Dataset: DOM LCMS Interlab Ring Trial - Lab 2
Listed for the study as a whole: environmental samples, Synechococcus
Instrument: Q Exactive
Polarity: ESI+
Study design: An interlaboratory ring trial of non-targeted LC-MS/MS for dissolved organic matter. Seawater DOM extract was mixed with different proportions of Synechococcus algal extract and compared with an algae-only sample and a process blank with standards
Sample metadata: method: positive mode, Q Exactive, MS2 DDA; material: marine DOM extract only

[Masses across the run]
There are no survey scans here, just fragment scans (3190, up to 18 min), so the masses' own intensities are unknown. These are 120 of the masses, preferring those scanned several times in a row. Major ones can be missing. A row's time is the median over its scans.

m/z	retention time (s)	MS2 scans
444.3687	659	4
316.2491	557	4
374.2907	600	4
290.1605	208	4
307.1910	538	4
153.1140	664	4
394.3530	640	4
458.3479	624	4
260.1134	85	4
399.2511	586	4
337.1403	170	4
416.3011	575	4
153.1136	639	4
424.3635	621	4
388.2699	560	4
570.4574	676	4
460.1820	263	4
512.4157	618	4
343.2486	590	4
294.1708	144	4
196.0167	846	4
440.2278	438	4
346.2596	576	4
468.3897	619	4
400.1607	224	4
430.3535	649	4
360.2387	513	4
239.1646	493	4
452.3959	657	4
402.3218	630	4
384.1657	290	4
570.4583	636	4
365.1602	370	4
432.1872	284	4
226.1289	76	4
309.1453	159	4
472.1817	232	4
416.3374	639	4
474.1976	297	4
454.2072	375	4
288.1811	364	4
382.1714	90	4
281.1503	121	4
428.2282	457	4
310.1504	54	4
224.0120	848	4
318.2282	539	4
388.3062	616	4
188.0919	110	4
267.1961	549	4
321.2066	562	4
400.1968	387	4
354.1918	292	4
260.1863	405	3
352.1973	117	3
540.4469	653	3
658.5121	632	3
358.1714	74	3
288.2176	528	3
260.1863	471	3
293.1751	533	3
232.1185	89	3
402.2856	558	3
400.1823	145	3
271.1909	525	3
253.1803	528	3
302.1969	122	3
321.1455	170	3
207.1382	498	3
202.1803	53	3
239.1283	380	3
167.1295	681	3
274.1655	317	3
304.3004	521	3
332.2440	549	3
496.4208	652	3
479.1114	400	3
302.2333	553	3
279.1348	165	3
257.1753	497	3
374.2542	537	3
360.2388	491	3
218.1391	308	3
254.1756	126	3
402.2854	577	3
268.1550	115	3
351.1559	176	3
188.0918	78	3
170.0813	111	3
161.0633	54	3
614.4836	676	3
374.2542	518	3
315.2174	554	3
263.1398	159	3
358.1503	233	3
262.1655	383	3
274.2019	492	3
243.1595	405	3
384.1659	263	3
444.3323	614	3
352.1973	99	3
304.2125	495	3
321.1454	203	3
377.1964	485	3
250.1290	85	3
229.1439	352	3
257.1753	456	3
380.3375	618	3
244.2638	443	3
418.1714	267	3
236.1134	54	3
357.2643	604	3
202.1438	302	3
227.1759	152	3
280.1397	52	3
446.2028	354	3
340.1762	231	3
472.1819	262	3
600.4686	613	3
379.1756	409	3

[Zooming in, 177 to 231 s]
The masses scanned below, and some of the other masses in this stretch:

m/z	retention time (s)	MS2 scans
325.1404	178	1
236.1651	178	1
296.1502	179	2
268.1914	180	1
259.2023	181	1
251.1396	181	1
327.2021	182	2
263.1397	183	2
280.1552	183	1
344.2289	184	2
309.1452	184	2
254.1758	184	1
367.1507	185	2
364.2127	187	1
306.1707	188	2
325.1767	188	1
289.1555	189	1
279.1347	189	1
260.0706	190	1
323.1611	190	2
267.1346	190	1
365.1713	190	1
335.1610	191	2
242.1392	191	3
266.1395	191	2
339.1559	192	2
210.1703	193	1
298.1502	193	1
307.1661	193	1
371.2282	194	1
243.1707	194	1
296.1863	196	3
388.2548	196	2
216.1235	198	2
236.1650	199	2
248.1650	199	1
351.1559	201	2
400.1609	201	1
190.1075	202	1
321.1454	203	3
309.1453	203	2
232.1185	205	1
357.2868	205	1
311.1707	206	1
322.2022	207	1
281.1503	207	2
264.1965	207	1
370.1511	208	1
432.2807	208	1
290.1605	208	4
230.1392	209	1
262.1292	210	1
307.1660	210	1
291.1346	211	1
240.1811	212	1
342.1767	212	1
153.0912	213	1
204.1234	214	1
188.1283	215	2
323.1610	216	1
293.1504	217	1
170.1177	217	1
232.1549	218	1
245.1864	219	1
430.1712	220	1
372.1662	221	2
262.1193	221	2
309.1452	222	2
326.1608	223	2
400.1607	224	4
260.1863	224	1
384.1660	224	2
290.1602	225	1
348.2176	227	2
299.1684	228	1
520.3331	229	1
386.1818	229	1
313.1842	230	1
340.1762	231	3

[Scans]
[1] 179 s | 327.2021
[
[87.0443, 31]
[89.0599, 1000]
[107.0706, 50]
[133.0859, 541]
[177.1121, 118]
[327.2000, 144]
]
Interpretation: Best structure, with high confidence: heptaethylene glycol, OCCOCCOCCOCCOCCOCCOCCO (C14H30O8, [M+H]+). Confidence 0.98. Likely class: Organooxygen compounds.
Chance of each structure for C14H30O8 [M+H]+:
  heptaethylene glycol, OCCOCCOCCOCCOCCOCCOCCO: 98%
  something else: 2%
Annotated peaks:
  89.0599: C4H9O2+ (piece *CCOCCO)
  107.0706: C4H11O3+ (piece *OCCOCCO)
  133.0859: C6H13O3+ (piece *CCOCCOCCO)
  177.1121: C8H17O4+ (piece *CCOCCOCCOCCO)
  327.2000: C14H31O8+ (precursor)

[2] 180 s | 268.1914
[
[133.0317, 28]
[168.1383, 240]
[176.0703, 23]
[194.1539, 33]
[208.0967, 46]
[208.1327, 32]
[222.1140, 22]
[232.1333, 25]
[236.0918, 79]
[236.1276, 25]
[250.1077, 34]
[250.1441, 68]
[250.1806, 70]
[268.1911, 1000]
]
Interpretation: Ion formula C15H26NO3+; adduct and structure open. Confidence 0.96.
Annotated peaks:
  168.1383: C10H18NO+
  194.1539: C12H20NO+
  208.1327: C12H18NO2+
  250.1806: C15H24NO2+
  268.1911: C15H26NO3+ (precursor)

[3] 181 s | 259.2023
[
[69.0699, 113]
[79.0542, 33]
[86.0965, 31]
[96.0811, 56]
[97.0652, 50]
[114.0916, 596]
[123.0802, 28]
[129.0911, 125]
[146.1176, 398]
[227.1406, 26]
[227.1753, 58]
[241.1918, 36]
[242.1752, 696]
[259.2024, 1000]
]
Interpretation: Ion C13H27N2O3+, likely [M+H]+ of C13H26N2O3; structure open. Confidence 0.97. Likely class: Fatty Acyls.
Chance of each structure for C13H26N2O3 [M+H]+:
  methyl 6-(6-aminohexanoylamino)hexanoate, COC(=O)CCCCCNC(=O)CCCCCN (in silico): 14%
  something else: 86%
Annotated peaks:
  69.0699: C5H9+
  79.0542: C6H7+
  86.0965: C5H12N+
  96.0811: C6H10N+
  97.0652: C6H9O+
  114.0916: C6H12NO+
  129.0911: C7H13O2+
  146.1176: C7H16NO2+
  227.1753: C12H23N2O2+
  241.1918: C13H25N2O2+
  242.1752: C13H24NO3+
  259.2024: C13H27N2O3+ (precursor)

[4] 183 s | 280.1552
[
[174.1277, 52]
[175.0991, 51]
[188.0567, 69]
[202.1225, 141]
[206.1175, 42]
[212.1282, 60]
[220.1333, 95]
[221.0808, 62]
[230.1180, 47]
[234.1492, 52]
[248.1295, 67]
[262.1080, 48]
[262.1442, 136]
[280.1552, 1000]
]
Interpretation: Ion formula C15H22NO4+; adduct and structure open. Confidence 1.00.
Annotated peaks:
  174.1277: C12H16N+
  175.0991: C11H13NO+•
  202.1225: C13H16NO+
  206.1175: C12H16NO2+
  212.1282: C11H18NO3+
  220.1333: C13H18NO2+
  221.0808: C12H13O4+
  230.1180: C14H16NO2+
  234.1492: C14H20NO2+
  248.1295: C14H18NO3+
  262.1442: C15H20NO3+
  280.1552: C15H22NO4+ (precursor)

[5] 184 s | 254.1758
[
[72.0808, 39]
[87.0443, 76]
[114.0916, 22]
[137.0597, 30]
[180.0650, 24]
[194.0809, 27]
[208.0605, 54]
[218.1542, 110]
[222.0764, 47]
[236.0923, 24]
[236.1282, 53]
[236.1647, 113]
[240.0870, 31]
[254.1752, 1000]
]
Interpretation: Ion formula C14H24NO3+; adduct and structure open. Confidence 0.99.
Annotated peaks:
  72.0808: C4H10N+
  87.0443: C4H7O2+
  114.0916: C6H12NO+
  137.0597: C8H9O2+
  218.1542: C14H20NO+
  236.1647: C14H22NO2+
  254.1752: C14H24NO3+ (precursor)

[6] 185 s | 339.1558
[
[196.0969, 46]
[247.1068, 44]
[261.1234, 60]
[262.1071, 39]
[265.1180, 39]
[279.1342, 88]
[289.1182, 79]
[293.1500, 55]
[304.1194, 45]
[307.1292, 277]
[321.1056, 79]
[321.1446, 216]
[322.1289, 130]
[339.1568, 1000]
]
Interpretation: Ion formula C16H23N2O6+; adduct and structure open. Confidence 0.98.
Annotated peaks:
  196.0969: C10H14NO3+
  247.1068: C13H15N2O3+
  261.1234: C14H17N2O3+
  262.1071: C14H16NO4+
  265.1180: C13H17N2O4+
  279.1342: C14H19N2O4+
  289.1182: C15H17N2O4+
  293.1500: C15H21N2O4+
  304.1194: C16H18NO5+
  307.1292: C15H19N2O5+
  321.1446: C16H21N2O5+
  322.1289: C16H20NO6+
  339.1568: C16H23N2O6+ (precursor)

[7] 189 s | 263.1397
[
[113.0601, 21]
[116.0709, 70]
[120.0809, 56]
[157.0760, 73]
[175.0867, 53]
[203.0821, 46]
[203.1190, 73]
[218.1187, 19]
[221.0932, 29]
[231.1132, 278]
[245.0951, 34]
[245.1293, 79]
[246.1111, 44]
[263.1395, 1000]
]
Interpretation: Ion formula C14H19N2O3+; adduct and structure open. Confidence 1.00.
Annotated peaks:
  113.0601: C6H9O2+
  116.0709: C5H10NO2+
  120.0809: C8H10N+
  157.0760: C10H9N2+
  175.0867: C10H11N2O+
  203.0821: C11H11N2O2+
  203.1190: C12H15N2O+
  218.1187: C13H16NO2+
  221.0932: C11H13N2O3+
  231.1132: C13H15N2O2+
  245.1293: C14H17N2O2+
  263.1395: C14H19N2O3+ (precursor)

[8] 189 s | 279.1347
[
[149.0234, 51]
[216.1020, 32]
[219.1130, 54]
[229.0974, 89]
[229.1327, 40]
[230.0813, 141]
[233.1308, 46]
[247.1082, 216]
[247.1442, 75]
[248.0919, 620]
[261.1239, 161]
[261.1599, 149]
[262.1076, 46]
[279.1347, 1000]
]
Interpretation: Ion formula C14H19N2O4+; adduct and structure open. Confidence 0.95.
Annotated peaks:
  149.0234: C8H5O3+
  216.1020: C13H14NO2+
  219.1130: C12H15N2O2+
  229.0974: C13H13N2O2+
  230.0813: C13H12NO3+
  247.1082: C13H15N2O3+
  248.0919: C13H14NO4+
  261.1239: C14H17N2O3+
  262.1076: C14H16NO4+
  279.1347: C14H19N2O4+ (precursor)

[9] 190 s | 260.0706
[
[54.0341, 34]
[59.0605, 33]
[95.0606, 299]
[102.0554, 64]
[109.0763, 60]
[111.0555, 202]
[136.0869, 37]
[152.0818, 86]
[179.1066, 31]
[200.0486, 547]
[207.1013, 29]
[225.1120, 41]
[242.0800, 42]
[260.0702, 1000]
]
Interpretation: Ion C9H14N3O4S+, likely [M+H]+ of C9H13N3O4S; structure open. Confidence 0.93. Likely class: Carboxylic acids and derivatives.
Annotated peaks:
  54.0341: C3H4N+
  59.0605: C2H7N2+
  95.0606: C5H7N2+
  102.0554: C4H8NO2+
  109.0763: C6H9N2+
  111.0555: C5H7N2O+
  136.0869: C7H10N3+
  152.0818: C7H10N3O+
  200.0486: C7H10N3O2S+
  260.0702: C9H14N3O4S+ (precursor)

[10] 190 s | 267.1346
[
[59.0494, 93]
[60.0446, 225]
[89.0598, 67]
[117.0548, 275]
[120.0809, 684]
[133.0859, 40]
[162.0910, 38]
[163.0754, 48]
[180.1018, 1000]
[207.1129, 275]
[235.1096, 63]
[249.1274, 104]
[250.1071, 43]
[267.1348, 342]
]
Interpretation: Ion formula C13H19N2O4+; adduct and structure open. Confidence 1.00. Likely class: Carboxylic acids and derivatives.
Annotated peaks:
  59.0494: C3H7O+
  60.0446: C2H6NO+
  89.0598: C4H9O2+
  117.0548: C5H9O3+
  120.0809: C8H10N+
  133.0859: C6H13O3+
  163.0754: C10H11O2+
  180.1018: C10H14NO2+
  207.1129: C11H15N2O2+
  250.1071: C13H16NO4+
  267.1348: C13H19N2O4+ (precursor)

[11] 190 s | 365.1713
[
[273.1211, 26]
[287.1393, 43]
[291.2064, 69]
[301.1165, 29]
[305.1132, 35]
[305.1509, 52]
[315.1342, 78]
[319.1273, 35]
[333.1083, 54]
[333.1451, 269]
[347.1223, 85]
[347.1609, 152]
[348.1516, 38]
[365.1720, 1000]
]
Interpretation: Ion formula C18H25N2O6+; adduct and structure open. Confidence 0.98.
Annotated peaks:
  287.1393: C16H19N2O3+
  305.1132: C15H17N2O5+
  305.1509: C16H21N2O4+
  315.1342: C17H19N2O4+
  333.1451: C17H21N2O5+
  347.1609: C18H23N2O5+
  365.1720: C18H25N2O6+ (precursor)

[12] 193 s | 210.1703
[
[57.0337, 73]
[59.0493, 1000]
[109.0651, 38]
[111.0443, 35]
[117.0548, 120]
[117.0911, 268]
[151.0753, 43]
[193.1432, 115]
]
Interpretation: Ion C9H24NO4+, likely [M+NH4]+ of C9H20O4; structure open. Confidence 0.95. Likely class: Organooxygen compounds.
Chance of each structure for C9H20O4 [M+NH4]+:
  1-[2-(2-hydroxypropoxy)propoxy]propan-2-ol, CC(O)COCC(C)OCC(C)O: 14%
  3-[3-(3-hydroxypropoxy)propoxy]propan-1-ol, OCCCOCCCOCCCO: 12%
  2-[2-(2-hydroxypropoxy)propoxy]propan-1-ol, CC(O)COC(C)COC(C)CO: 7%
  something else: 67%
Annotated peaks:
  57.0337: C3H5O+
  59.0493: C3H7O+
  117.0911: C6H13O2+
  193.1432: C9H21O4+

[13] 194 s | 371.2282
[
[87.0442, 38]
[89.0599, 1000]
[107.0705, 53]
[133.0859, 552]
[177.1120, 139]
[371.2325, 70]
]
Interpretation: Best structure, with high confidence: Octaethylene glycol, OCCOCCOCCOCCOCCOCCOCCOCCO (C16H34O9, [M+H]+). Confidence 0.92. Likely class: Organooxygen compounds.
Chance of each structure for C16H34O9 [M+H]+:
  Octaethylene glycol, OCCOCCOCCOCCOCCOCCOCCOCCO: 92%
  something else: 8%
Annotated peaks:
  89.0599: C4H9O2+ (piece *CCOCCO)
  107.0705: C4H11O3+ (piece *OCCOCCO)
  133.0859: C6H13O3+ (piece *CCOCCOCCO)
  177.1120: C8H17O4+ (piece *CCOCCOCCOCCO)

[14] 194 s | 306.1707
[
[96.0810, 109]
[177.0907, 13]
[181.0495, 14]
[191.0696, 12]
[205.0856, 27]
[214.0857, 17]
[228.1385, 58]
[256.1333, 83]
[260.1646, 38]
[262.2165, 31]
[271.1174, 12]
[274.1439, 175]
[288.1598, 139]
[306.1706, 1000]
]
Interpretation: Ion C17H24NO4+, likely [M+H]+ of C17H23NO4; structure open. Confidence 0.88.
Annotated peaks:
  96.0810: C6H10N+
  177.0907: C11H13O2+
  181.0495: C9H9O4+
  191.0696: C11H11O3+
  205.0856: C12H13O3+
  228.1385: C15H18NO+
  256.1333: C16H18NO2+
  260.1646: C16H22NO2+
  274.1439: C16H20NO3+
  288.1598: C17H22NO3+
  306.1706: C17H24NO4+ (precursor)

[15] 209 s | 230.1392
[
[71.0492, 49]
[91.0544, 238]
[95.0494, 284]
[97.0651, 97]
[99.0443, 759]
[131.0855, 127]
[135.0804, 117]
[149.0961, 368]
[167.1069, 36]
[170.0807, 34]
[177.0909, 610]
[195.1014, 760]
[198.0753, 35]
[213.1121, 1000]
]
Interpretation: Ion C11H20NO4+, likely [M+NH4]+ of C11H16O4; structure open. Confidence 0.95.
Chance of each structure for C11H16O4 [M+NH4]+:
  1-(2-methyl-5-oxooxolan-2-yl)hexane-2,5-dione, CC(=O)CCC(=O)CC1(C)CCC(=O)O1: 27%
  something else: 73%
Annotated peaks:
  71.0492: C4H7O+
  91.0544: C7H7+
  95.0494: C6H7O+
  97.0651: C6H9O+
  99.0443: C5H7O2+
  131.0855: C10H11+
  135.0804: C9H11O+
  149.0961: C10H13O+
  177.0909: C11H13O2+
  195.1014: C11H15O3+
  213.1121: C11H17O4+

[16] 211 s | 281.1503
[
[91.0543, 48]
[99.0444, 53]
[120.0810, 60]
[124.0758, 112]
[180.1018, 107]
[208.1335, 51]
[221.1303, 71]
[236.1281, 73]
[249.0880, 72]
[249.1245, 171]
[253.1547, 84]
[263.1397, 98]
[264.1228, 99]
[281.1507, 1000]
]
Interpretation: Best ion formula, uncertain: C14H21N2O4+. Confidence 0.81.
Annotated peaks:
  91.0543: C7H7+
  99.0444: C5H7O2+
  120.0810: C8H10N+
  124.0758: C7H10NO+
  180.1018: C10H14NO2+
  208.1335: C12H18NO2+
  236.1281: C13H18NO3+
  249.1245: C13H17N2O3+
  253.1547: C13H21N2O3+
  263.1397: C14H19N2O3+
  264.1228: C14H18NO4+
  281.1507: C14H21N2O4+ (precursor)

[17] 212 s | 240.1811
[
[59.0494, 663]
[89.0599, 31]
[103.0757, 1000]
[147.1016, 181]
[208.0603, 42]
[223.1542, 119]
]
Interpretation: Best structure, with high confidence: Tetraglyme, COCCOCCOCCOCCOC (C10H22O5, [M+NH4]+). Confidence 0.99. Likely class: Organooxygen compounds.
Chance of each structure for C10H22O5 [M+NH4]+:
  Tetraglyme, COCCOCCOCCOCCOC: 99%
  something else: 1%
Annotated peaks:
  59.0494: C3H7O+
  103.0757: C5H11O2+ (piece *CCOCCOC)
  147.1016: C7H15O3+ (piece *CCOCCOCCOC)
  223.1542: C10H23O5+

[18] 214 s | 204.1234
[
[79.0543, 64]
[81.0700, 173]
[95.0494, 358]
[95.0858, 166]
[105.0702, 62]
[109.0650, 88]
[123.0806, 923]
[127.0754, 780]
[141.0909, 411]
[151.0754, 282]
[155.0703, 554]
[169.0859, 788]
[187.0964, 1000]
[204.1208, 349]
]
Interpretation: Ion formula C9H18NO4+; adduct and structure open. Confidence 1.00.
Annotated peaks:
  79.0543: C6H7+
  81.0700: C6H9+
  95.0494: C6H7O+
  95.0858: C7H11+
  105.0702: C8H9+
  109.0650: C7H9O+
  127.0754: C7H11O2+
  141.0909: C8H13O2+
  151.0754: C9H11O2+
  155.0703: C8H11O3+
  169.0859: C9H13O3+
  187.0964: C9H15O4+
  204.1208: C9H18NO4+ (precursor)

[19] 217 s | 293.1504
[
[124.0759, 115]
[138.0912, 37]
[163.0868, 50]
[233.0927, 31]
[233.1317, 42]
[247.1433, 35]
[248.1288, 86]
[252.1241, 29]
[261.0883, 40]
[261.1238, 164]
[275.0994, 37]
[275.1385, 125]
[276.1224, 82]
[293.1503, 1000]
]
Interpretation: Ion formula C15H21N2O4+; adduct and structure open. Confidence 0.99.
Chance of each structure for C15H20N2O4 [M+H]+:
  Epiderstatin, CC1CC(C)C(O)=NC1=CC(=O)CC1CC(=O)N=C(O)C1: 6%
  Bripiodionen, CC(C)C1OC(=C2C(=O)C(CC(N)=O)N=C2O)C=CC1C: 4%
  something else: 90%
Annotated peaks:
  124.0759: C7H10NO+
  138.0912: C8H12NO+
  163.0868: C9H11N2O+
  233.0927: C12H13N2O3+
  247.1433: C14H19N2O2+
  248.1288: C14H18NO3+
  252.1241: C13H18NO4+
  261.1238: C14H17N2O3+
  275.1385: C15H19N2O3+
  276.1224: C15H18NO4+
  293.1503: C15H21N2O4+ (precursor)

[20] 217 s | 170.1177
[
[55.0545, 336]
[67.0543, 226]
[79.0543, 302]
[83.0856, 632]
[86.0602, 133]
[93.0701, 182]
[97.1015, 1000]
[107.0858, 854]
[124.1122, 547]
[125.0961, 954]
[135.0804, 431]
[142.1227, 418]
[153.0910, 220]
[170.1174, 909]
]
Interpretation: Ion formula C9H16NO2+; adduct and structure open. Confidence 1.00.
Annotated peaks:
  55.0545: C4H7+
  67.0543: C5H7+
  79.0543: C6H7+
  83.0856: C6H11+
  86.0602: C4H8NO+
  93.0701: C7H9+
  97.1015: C7H13+
  107.0858: C8H11+
  124.1122: C8H14N+
  125.0961: C8H13O+
  135.0804: C9H11O+
  142.1227: C8H16NO+
  153.0910: C9H13O2+
  170.1174: C9H16NO2+ (precursor)

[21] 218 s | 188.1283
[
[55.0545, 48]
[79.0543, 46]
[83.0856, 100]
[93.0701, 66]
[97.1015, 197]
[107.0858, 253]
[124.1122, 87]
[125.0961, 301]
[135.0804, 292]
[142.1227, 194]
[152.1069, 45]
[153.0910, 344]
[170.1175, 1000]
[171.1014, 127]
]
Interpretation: Ion C9H18NO3+, likely [M+H]+ of C9H17NO3; structure open. Confidence 0.98. Likely class: Fatty Acyls.
Chance of each structure for C9H17NO3 [M+H]+:
  9-amino-9-oxononanoic acid, NC(=O)CCCCCCCC(=O)O: 34%
  8-amino-7-oxononanoic acid, CC(N)C(=O)CCCCCC(=O)O: 7%
  8-amino-2-methyl-8-oxooctanoic acid, CC(CCCCCC(N)=O)C(=O)O: 5%
  something else: 54%
Annotated peaks:
  55.0545: C4H7+
  79.0543: C6H7+
  83.0856: C6H11+
  93.0701: C7H9+
  97.1015: C7H13+
  107.0858: C8H11+
  124.1122: C8H14N+
  125.0961: C8H13O+
  135.0804: C9H11O+
  142.1227: C8H16NO+
  152.1069: C9H14NO+
  153.0910: C9H13O2+
  170.1175: C9H16NO2+
  171.1014: C9H15O3+

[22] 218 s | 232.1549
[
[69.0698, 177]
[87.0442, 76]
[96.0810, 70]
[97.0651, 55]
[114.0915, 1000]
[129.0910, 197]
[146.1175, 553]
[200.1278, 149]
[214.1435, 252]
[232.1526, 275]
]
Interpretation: Ion formula C11H22NO4+; adduct and structure open. Confidence 1.00. Likely class: Fatty Acyls.
Annotated peaks:
  69.0698: C5H9+
  87.0442: C4H7O2+
  96.0810: C6H10N+
  97.0651: C6H9O+
  114.0915: C6H12NO+
  129.0910: C7H13O2+
  146.1175: C7H16NO2+
  200.1278: C10H18NO3+
  214.1435: C11H20NO3+
  232.1526: C11H22NO4+ (precursor)

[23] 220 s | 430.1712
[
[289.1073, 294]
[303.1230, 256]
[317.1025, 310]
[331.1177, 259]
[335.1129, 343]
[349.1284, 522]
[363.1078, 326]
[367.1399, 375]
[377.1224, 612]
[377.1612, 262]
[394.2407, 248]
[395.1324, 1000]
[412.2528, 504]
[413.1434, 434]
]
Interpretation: Ion C19H28NO10+, likely [M+NH4]+ of C19H24O10; structure open. Confidence 0.95.
Annotated peaks:
  289.1073: C16H17O5+
  303.1230: C17H19O5+
  317.1025: C17H17O6+
  331.1177: C18H19O6+
  335.1129: C17H19O7+
  349.1284: C18H21O7+
  363.1078: C18H19O8+
  367.1399: C18H23O8+
  377.1224: C19H21O8+
  395.1324: C19H23O9+
  413.1434: C19H25O10+

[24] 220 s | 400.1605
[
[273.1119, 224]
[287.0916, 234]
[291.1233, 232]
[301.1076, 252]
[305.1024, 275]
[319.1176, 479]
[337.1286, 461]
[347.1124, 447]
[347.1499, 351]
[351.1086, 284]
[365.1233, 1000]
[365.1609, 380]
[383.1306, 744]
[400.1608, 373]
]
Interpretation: Ion C18H26NO9+, likely [M+NH4]+ of C18H22O9; structure open. Confidence 0.97.
Annotated peaks:
  273.1119: C16H17O4+
  287.0916: C16H15O5+
  291.1233: C16H19O5+
  301.1076: C17H17O5+
  305.1024: C16H17O6+
  319.1176: C17H19O6+
  337.1286: C17H21O7+
  347.1124: C18H19O7+
  351.1086: C17H19O8+
  365.1233: C18H21O8+
  400.1608: C18H26NO9+ (precursor)

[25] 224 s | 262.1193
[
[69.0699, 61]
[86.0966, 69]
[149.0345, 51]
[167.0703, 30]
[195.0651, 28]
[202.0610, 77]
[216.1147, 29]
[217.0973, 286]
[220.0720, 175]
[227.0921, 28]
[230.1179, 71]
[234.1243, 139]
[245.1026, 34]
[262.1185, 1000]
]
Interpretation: Tentative: Imazapyr (C13H15N3O3, [M+H]+), O=C1NC(c2ncccc2C(=O)O)=NC1(C)C(C)C, or a close isomer.
Annotated peaks:
  69.0699: C5H9+
  86.0966: C5H12N+
  149.0345: C7H5N2O2+
  202.0610: C10H8N3O2+
  217.0973: C12H13N2O2+
  220.0720: C10H10N3O3+
  234.1243: C12H16N3O2+
  262.1185: C13H16N3O3+ (precursor)

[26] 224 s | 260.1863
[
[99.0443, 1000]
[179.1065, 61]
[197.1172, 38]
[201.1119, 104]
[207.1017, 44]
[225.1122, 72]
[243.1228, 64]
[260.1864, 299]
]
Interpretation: Ion formula C13H26NO4+; adduct and structure open. Confidence 1.00.
Chance of each structure for C13H26NO4 [M]+:
  [4-carboxy-3-(3-methylbutanoyloxy)butyl]-trimethylazanium, CC(C)CC(=O)OC(CC[N+](C)(C)C)CC(=O)O: 8%
  (4-carboxy-3-pentanoyloxybutyl)-trimethylazanium, CCCCC(=O)OC(CC[N+](C)(C)C)CC(=O)O: 5%
  something else: 87%
Annotated peaks:
  99.0443: C5H7O2+
  179.1065: C11H15O2+
  201.1119: C10H17O4+
  260.1864: C13H26NO4+ (precursor)

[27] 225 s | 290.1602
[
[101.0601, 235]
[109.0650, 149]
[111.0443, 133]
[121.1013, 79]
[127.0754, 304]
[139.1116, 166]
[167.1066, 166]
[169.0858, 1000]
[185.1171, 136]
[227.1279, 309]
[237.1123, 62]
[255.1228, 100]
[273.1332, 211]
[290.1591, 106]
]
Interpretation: Ion C13H24NO6+, likely [M+NH4]+ of C13H20O6; structure open. Confidence 0.92.
Chance of each structure for C13H20O6 [M+NH4]+:
  6,8-dioxotridecanedioic acid, O=C(O)CCCCC(=O)CC(=O)CCCCC(=O)O: 5%
  CCC1CC(=O)OC(C)CC(=O)OC(C)CC(=O)O1: 3%
  CC(C)(CC(=O)CC(=O)CC(C)(C)C(=O)O)C(=O)O (in silico): 3%
  something else: 89%
Annotated peaks:
  101.0601: C5H9O2+
  109.0650: C7H9O+
  111.0443: C6H7O2+
  121.1013: C9H13+
  127.0754: C7H11O2+
  139.1116: C9H15O+
  167.1066: C10H15O2+
  169.0858: C9H13O3+
  185.1171: C10H17O3+
  227.1279: C12H19O4+
  237.1123: C13H17O4+
  255.1228: C13H19O5+
  273.1332: C13H21O6+
  290.1591: C13H24NO6+ (precursor)

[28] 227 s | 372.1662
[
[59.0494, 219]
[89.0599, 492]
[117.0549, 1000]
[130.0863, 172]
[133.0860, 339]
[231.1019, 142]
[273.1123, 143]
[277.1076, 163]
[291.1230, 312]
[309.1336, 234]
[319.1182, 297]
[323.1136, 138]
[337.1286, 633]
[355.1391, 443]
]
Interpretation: Ion formula C17H26NO8+; adduct and structure open. Confidence 0.95.
Annotated peaks:
  59.0494: C3H7O+
  89.0599: C4H9O2+
  117.0549: C5H9O3+
  133.0860: C6H13O3+
  231.1019: C14H15O3+
  273.1123: C16H17O4+
  277.1076: C15H17O5+
  291.1230: C16H19O5+
  309.1336: C16H21O6+
  319.1182: C17H19O6+
  323.1136: C16H19O7+
  337.1286: C17H21O7+
  355.1391: C17H23O8+

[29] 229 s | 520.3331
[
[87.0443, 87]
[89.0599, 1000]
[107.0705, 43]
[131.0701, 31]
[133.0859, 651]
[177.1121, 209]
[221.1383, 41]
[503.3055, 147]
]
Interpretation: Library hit: undecaethylene glycol; C22H46O12; [M+NH4]+; C(COCCOCCOCCOCCOCCOCCOCCO)OCCOCCOCCO. (Organic oxygen compounds > Organooxygen compounds).
Annotated peaks:
  87.0443: C4H7O2+
  89.0599: C4H9O2+ (piece *CCOCCO)
  131.0701: C6H11O3+
  133.0859: C6H13O3+ (piece *CCOCCOCCO)
  177.1121: C8H17O4+ (piece *CCOCCOCCOCCO)
  221.1383: C10H21O5+ (piece *CCOCCOCCOCCOCCO)
  503.3055: C22H47O12+

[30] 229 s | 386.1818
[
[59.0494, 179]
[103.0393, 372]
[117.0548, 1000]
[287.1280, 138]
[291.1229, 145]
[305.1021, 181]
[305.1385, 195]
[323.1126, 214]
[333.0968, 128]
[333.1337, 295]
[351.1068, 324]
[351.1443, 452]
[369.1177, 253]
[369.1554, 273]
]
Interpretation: Ion C18H28NO8+, likely [M+NH4]+ of C18H24O8; structure open. Confidence 0.96.
Annotated peaks:
  59.0494: C3H7O+
  103.0393: C4H7O3+
  117.0548: C5H9O3+
  287.1280: C17H19O4+
  291.1229: C16H19O5+
  305.1021: C16H17O6+
  305.1385: C17H21O5+
  323.1126: C16H19O7+
  333.1337: C18H21O6+
  351.1443: C18H23O7+
  369.1554: C18H25O8+

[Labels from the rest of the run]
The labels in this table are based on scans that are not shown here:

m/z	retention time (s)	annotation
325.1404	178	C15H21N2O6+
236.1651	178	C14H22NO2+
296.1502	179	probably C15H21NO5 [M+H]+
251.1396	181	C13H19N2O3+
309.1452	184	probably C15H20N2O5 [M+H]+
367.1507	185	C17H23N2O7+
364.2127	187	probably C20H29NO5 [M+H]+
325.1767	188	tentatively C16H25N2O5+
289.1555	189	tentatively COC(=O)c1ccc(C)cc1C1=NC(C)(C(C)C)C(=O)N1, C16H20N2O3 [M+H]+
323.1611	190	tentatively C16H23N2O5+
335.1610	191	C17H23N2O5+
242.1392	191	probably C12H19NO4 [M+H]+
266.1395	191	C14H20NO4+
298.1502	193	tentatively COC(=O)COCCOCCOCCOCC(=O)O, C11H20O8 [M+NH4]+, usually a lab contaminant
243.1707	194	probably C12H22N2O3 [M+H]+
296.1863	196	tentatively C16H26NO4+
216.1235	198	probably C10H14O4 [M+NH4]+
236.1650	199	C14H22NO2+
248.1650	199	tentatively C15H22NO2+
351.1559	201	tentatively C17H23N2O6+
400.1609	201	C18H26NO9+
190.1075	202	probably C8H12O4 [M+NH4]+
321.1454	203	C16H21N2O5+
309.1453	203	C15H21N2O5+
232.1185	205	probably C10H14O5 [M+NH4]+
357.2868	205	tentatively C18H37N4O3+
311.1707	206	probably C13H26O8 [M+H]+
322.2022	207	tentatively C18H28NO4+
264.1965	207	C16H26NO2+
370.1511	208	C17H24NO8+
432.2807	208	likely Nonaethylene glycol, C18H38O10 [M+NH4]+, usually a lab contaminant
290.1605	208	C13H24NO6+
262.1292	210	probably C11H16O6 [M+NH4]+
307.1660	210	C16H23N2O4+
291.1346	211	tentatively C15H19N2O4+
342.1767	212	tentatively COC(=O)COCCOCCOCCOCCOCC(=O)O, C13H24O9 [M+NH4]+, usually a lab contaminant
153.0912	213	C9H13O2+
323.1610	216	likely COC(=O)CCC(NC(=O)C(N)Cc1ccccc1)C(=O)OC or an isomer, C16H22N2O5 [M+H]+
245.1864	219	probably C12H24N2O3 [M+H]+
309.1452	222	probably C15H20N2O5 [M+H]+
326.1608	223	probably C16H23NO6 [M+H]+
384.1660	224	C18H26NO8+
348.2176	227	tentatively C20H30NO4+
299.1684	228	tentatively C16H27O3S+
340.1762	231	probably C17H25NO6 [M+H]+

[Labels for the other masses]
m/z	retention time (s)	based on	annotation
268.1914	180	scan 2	C15H26NO3+
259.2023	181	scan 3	probably C13H26N2O3 [M+H]+
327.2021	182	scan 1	heptaethylene glycol, C14H30O8 [M+H]+, usually a lab contaminant
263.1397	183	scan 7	C14H19N2O3+
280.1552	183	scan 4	C15H22NO4+
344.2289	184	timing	probably [M+NH4]+ of the molecule that gives 327.2021 (heptaethylene glycol), usually a lab contaminant
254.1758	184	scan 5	C14H24NO3+
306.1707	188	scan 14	probably C17H23NO4 [M+H]+
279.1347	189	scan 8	C14H19N2O4+
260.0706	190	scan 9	probably C9H13N3O4S [M+H]+
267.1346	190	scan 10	C13H19N2O4+
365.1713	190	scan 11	C18H25N2O6+
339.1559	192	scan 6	C16H23N2O6+
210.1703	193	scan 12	probably C9H20O4 [M+NH4]+
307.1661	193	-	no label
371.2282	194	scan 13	Octaethylene glycol, C16H34O9 [M+H]+, usually a lab contaminant
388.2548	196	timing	probably [M+NH4]+ of the molecule that gives 371.2282 (Octaethylene glycol), usually a lab contaminant
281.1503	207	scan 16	tentatively C14H21N2O4+
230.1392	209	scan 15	probably C11H16O4 [M+NH4]+
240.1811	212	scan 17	Tetraglyme, C10H22O5 [M+NH4]+, usually a lab contaminant
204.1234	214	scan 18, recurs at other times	C9H18NO4+ (perhaps background, or a peak's tail)
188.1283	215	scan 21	probably C9H17NO3 [M+H]+
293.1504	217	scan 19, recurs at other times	C15H21N2O4+ (perhaps background, or a peak's tail)
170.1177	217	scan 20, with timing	probably [M+H-H2O]+ of the molecule that gives 188.1283 (C9H17NO3)
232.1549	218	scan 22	C11H22NO4+
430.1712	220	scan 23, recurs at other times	probably C19H24O10 [M+NH4]+ (perhaps background, or a peak's tail)
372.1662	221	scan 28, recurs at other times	C17H26NO8+ (perhaps background, or a peak's tail)
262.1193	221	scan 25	tentatively Imazapyr or an isomer, C13H15N3O3 [M+H]+
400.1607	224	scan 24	probably C18H22O9 [M+NH4]+
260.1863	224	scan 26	C13H26NO4+
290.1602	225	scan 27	probably C13H20O6 [M+NH4]+
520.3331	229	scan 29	putatively undecaethylene glycol, C22H46O12 [M+NH4]+, usually a lab contaminant
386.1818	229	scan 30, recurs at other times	probably C18H24O8 [M+NH4]+ (perhaps background, or a peak's tail)
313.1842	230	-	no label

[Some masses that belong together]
- At 182 s, 2 masses probably come from one molecule, heptaethylene glycol (C14H30O8), usually a lab contaminant: 327.2021 [M+H]+ and 344.2289 [M+NH4]+.
- At 194 s, 2 masses probably come from one molecule, Octaethylene glycol (C16H34O9), usually a lab contaminant: 371.2282 [M+H]+ and 388.2548 [M+NH4]+.
- At 215 s, 2 masses probably come from one molecule, C9H17NO3: 188.1283 [M+H]+ and 170.1177 [M+H-H2O]+.